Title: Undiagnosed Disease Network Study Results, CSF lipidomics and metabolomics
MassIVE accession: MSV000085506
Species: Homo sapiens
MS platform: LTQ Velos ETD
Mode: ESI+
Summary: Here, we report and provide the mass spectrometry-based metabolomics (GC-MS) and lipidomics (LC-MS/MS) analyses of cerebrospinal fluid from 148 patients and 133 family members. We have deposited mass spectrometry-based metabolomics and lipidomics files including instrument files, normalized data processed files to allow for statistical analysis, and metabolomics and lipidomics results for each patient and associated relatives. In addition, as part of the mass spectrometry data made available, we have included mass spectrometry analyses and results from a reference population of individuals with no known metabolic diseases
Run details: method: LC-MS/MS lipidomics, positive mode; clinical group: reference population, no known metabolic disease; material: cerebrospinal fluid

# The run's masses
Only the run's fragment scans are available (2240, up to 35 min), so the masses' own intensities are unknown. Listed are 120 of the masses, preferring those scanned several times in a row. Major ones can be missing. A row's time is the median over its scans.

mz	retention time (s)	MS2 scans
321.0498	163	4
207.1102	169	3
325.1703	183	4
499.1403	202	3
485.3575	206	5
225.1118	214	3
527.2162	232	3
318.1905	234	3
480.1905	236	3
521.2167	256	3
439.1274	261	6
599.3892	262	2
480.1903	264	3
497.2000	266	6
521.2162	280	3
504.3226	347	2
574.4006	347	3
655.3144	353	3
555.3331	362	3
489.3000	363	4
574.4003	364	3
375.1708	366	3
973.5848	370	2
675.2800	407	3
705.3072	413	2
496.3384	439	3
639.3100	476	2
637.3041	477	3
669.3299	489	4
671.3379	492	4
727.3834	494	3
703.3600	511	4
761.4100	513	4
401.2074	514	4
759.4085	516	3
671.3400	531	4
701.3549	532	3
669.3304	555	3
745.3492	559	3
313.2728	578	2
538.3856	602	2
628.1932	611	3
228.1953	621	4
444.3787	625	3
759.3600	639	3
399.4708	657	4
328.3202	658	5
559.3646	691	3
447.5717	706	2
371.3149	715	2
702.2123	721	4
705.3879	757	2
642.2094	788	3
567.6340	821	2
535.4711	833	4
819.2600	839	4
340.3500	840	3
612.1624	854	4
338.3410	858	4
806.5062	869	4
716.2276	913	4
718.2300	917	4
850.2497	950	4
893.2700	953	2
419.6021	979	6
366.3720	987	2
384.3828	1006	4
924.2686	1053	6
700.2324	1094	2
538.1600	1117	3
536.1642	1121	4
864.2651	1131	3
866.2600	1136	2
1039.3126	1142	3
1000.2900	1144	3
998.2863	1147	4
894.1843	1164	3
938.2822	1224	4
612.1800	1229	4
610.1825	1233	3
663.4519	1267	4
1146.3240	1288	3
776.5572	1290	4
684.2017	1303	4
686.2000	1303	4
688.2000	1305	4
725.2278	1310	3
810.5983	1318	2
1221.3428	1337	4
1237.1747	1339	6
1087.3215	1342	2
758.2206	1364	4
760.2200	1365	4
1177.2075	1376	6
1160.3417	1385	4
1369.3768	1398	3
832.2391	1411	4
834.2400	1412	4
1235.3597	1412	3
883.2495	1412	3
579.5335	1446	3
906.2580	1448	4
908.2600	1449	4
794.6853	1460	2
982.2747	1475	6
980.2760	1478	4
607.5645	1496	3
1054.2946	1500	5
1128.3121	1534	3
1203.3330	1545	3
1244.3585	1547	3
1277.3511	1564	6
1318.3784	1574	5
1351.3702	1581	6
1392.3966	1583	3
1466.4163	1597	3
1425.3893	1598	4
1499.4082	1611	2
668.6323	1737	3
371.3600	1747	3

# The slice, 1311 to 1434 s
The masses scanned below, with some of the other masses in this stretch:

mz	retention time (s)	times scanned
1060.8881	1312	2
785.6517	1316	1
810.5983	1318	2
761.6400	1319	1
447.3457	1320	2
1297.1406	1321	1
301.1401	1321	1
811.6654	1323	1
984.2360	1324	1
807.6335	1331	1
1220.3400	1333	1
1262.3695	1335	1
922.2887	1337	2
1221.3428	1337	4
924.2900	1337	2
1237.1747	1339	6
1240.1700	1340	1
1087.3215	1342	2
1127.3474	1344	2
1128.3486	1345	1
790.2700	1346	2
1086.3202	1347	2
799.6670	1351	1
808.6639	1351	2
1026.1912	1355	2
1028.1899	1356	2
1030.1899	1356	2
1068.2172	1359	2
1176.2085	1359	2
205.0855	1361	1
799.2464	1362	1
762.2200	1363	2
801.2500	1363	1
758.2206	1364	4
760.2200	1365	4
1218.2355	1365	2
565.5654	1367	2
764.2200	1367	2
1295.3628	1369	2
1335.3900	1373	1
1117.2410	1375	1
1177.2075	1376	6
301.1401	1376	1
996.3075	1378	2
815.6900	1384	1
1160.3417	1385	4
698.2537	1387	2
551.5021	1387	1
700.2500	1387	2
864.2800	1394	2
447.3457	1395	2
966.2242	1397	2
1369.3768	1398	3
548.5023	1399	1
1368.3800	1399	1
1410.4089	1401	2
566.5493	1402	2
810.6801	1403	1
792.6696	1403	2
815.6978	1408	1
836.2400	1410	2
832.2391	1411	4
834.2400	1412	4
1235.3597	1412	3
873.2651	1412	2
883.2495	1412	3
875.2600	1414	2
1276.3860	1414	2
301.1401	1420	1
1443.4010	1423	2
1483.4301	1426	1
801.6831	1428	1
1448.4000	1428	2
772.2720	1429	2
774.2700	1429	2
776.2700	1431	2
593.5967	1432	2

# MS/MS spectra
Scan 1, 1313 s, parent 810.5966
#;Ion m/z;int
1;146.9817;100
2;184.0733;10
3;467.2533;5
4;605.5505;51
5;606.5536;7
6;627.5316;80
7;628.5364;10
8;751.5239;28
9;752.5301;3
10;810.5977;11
The ion is C44H86NNaO8P+. A better scan would help confirm this.
Peaks:
  m/z 810.5977 C44H86NNaO8P+ precursor
  m/z 751.5239 C41H77NaO8P+ loss of C3H9N
  m/z 627.5316 C39H72NaO4+
  m/z 605.5505 C39H73O4+
  m/z 467.2533 C23H41NaO6P+
  m/z 146.9817 C2H5NaO4P+

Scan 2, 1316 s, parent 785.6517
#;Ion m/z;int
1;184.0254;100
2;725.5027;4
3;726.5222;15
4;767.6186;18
The ion is C45H90N2O6P+. A better scan would help confirm this.

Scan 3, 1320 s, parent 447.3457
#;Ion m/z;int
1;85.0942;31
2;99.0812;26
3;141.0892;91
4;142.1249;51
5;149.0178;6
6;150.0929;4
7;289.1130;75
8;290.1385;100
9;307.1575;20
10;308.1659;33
C28H47O4+; most likely C28H46O4 as [M+H]+. No structure assigned. Much of the strong signal is not assigned to this ion.

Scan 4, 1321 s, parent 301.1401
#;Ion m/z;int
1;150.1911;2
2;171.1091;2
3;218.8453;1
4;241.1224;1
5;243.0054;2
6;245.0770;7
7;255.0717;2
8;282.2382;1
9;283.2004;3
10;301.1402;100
The ion is C16H22NaO4+.

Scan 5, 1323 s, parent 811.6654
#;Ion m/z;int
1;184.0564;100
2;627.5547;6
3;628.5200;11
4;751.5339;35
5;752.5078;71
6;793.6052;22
Tentative composition C47H92N2O6P+. A better scan would help confirm this. Much of the strong signal is not assigned to this ion.

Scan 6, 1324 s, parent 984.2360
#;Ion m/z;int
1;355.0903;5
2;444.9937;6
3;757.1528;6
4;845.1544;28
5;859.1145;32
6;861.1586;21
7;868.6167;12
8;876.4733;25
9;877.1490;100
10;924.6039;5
Reads as siloxane background ion. A better scan would help confirm this.

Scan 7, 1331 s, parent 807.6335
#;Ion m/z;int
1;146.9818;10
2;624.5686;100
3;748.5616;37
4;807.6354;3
A weak lead: SM 40:2;O2, C45H89N2O6P, [M+Na]+.
Peaks:
  m/z 807.6354 C45H89N2NaO6P+ precursor
  m/z 748.5616 C42H80NNaO6P+ loss of C3H9N
  m/z 624.5686 C40H75NNaO2+
  m/z 146.9818 C2H5NaO4P+

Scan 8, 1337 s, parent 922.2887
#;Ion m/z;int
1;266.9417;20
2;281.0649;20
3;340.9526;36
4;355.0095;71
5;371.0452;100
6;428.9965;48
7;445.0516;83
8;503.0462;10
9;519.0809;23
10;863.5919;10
Reads as siloxane background ion. A better scan would help confirm this.

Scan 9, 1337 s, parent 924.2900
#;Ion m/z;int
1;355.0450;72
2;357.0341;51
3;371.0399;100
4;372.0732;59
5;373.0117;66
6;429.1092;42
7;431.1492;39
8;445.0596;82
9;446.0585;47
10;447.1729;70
Reads as siloxane background ion. A better scan would help confirm this.

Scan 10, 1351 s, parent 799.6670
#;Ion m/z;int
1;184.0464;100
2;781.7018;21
Tentative composition C46H92N2O6P+. A better scan would help confirm this.

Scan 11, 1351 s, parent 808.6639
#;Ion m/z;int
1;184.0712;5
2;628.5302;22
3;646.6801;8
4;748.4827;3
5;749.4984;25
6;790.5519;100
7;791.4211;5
The ion is C48H90NO8+. A better scan would help confirm this. Much of the strong signal is not assigned to this ion.

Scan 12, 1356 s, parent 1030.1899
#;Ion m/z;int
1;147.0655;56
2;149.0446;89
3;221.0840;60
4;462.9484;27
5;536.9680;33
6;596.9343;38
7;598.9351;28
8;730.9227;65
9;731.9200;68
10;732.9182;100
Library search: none. No formula scored well. Small ions: 149.0446 C5H9O5+, 147.0655 C6H11O4+.

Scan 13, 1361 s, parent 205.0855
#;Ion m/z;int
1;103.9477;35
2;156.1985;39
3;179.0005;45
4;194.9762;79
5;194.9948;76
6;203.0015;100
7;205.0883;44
The ion is C12H13O3+. A better scan would help confirm this.

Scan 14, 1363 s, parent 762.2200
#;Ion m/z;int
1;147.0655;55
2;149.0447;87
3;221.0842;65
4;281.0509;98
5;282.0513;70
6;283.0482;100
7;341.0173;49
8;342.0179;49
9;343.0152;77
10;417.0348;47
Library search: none. No formula scored well. Small ions: 149.0447 C5H9O5+, 147.0655 C6H11O4+.

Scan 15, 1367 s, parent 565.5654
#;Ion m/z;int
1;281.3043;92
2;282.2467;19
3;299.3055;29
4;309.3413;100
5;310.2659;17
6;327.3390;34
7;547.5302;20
The ion is C36H73N2O2+. A better scan would help confirm this.

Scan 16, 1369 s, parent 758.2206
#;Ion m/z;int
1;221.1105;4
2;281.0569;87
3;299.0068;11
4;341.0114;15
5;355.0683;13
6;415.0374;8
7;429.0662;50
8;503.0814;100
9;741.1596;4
Reads as siloxane background ion. A better scan would help confirm this.

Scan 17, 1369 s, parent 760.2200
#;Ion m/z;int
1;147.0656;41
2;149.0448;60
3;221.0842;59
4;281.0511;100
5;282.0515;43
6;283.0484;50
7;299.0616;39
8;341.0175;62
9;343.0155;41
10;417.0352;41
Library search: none. No formula scored well. Small ions: 149.0448 C5H9O5+, 147.0656 C6H11O4+.

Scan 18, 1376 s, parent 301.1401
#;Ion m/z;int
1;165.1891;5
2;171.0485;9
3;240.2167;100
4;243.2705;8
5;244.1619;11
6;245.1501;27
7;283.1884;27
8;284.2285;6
The ion is C16H22NaO4+. This ion alone may not settle the call.

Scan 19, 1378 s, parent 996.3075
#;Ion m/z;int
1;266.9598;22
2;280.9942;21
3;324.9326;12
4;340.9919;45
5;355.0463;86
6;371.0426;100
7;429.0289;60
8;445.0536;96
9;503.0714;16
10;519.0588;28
Reads as siloxane background ion. A better scan would help confirm this.

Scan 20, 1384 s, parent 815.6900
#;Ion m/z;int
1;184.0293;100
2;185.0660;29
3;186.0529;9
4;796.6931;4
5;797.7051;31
Tentative composition C47H94N2O6P+. The selected precursor is its M+2 isotope peak.

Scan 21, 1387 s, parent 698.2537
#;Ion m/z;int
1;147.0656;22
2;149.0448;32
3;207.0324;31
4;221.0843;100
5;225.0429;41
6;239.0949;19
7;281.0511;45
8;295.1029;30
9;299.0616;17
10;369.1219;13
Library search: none. No formula scored well. Small ions: 149.0448 C5H9O5+, 147.0656 C6H11O4+.

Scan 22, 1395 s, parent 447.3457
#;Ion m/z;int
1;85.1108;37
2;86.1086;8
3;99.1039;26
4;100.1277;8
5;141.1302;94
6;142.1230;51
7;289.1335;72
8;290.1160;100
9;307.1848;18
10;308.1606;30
Tentative composition C28H47O4+. A better scan would help confirm this. Much of the strong signal is not assigned to this ion.

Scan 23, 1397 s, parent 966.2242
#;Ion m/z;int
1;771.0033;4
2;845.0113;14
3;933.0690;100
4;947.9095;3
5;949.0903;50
Reads as siloxane background ion. A better scan would help confirm this.

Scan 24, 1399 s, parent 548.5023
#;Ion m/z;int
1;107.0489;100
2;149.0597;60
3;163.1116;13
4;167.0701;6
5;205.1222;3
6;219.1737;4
Likely Irganox 1076, CCCCCCCCCCCCCCCCCCOC(=O)CCc1cc(C(C)(C)C)c(O)c(C(C)(C)C)c1 or a close isomer (C35H62O3, [M+NH4]+). Likely class: Fatty Acyls.
Peaks:
  m/z 167.0701 C9H11O3+
  m/z 163.1116 C11H15O+
  m/z 149.0597 C9H9O2+
  m/z 107.0489 C7H7O+

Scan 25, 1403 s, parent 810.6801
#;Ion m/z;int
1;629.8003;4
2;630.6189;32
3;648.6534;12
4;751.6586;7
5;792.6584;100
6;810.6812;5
The ion is C48H92NO8+.

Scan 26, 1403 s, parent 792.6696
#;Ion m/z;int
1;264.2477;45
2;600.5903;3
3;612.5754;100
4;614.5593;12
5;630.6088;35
Tentative composition C48H90NO7+. A better scan would help confirm this.

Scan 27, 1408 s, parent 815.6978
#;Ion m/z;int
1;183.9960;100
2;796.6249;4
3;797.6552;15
The ion is C47H96N2O6P+. A better scan would help confirm this.

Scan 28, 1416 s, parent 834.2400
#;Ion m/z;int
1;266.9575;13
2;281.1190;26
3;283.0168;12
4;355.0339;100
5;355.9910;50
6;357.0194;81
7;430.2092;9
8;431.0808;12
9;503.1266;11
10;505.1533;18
Reads as siloxane background ion. A better scan would help confirm this.

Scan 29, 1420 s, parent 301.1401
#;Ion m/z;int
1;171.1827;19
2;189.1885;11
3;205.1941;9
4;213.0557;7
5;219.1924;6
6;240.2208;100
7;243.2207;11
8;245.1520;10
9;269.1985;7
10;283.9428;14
Tentative composition C16H22NaO4+. A better scan would help confirm this.

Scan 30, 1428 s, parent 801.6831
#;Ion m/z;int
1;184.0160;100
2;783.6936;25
Tentative composition C46H94N2O6P+.
Peaks:
  m/z 184.0160 C7H7NO3P+

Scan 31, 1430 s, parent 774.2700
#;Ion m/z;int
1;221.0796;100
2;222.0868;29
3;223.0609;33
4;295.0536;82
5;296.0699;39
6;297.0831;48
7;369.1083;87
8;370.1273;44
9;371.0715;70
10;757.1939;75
Reads as siloxane background ion. A better scan would help confirm this.

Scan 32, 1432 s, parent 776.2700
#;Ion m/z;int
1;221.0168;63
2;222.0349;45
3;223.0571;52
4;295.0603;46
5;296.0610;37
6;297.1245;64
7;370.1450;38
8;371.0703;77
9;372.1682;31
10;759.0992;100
Reads as siloxane background ion. A better scan would help confirm this.

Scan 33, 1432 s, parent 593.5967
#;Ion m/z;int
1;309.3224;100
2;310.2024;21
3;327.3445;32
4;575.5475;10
Tentative composition C38H77N2O2+. Much of the strong signal is not assigned to this ion.

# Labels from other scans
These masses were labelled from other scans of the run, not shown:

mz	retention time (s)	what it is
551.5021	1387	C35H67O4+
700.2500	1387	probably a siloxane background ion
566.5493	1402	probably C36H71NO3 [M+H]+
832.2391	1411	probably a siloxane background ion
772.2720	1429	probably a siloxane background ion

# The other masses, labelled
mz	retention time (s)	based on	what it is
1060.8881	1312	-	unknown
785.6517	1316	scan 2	probably C45H90N2O6P+
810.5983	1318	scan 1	probably C44H86NNaO8P+
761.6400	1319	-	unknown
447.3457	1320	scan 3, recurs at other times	probably C28H46O4 [M+H]+ (the spectrum may be mixed) (perhaps background, or a peak's tail)
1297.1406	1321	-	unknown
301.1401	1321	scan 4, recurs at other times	probably C16H22NaO4+ (perhaps background, or a peak's tail)
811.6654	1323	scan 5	tentatively C47H92N2O6P+ (the spectrum may be mixed)
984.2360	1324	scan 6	probably a siloxane background ion
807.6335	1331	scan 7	tentatively SM 40:2;O2, C45H89N2O6P [M+Na]+
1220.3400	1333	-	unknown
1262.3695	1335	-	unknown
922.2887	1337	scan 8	probably a siloxane background ion
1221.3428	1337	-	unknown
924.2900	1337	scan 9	probably a siloxane background ion
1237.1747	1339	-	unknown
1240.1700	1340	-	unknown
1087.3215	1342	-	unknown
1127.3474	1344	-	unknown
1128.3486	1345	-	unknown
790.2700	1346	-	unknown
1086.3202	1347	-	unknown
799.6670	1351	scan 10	tentatively C46H92N2O6P+
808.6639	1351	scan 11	probably C48H90NO8+ (the spectrum may be mixed)
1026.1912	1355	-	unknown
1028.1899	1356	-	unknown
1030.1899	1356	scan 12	unknown
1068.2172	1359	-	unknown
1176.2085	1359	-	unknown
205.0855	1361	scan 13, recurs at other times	probably C12H13O3+ (perhaps background, or a peak's tail)
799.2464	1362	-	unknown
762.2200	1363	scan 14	unknown
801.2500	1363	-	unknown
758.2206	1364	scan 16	probably a siloxane background ion
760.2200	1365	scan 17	unknown
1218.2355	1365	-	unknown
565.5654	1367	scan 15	probably C36H73N2O2+
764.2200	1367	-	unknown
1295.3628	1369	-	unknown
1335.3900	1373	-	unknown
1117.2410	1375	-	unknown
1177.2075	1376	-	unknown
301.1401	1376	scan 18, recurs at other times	probably C16H22NaO4+ (perhaps background, or a peak's tail)
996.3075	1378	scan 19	probably a siloxane background ion
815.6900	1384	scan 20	perhaps an isotope peak of C47H94N2O6P+
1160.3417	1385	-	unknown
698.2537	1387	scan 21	unknown
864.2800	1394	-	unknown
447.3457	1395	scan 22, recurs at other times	tentatively C28H47O4+ (the spectrum may be mixed) (perhaps background, or a peak's tail)
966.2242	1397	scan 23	probably a siloxane background ion
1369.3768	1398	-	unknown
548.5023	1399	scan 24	likely Irganox 1076 or an isomer, C35H62O3 [M+NH4]+, usually a lab contaminant
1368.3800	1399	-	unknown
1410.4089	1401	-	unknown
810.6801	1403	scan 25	probably C48H92NO8+
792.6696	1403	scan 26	tentatively C48H90NO7+
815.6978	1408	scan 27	probably C47H96N2O6P+
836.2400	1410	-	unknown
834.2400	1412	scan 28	probably a siloxane background ion
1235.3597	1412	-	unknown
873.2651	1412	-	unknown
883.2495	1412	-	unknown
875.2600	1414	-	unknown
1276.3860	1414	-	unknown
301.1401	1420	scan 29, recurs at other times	tentatively C16H22NaO4+ (perhaps background, or a peak's tail)
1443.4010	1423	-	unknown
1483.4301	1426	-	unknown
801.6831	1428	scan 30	tentatively C46H94N2O6P+
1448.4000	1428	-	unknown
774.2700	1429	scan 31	probably a siloxane background ion
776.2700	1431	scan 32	probably a siloxane background ion
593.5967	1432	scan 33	tentatively C38H77N2O2+ (the spectrum may be mixed)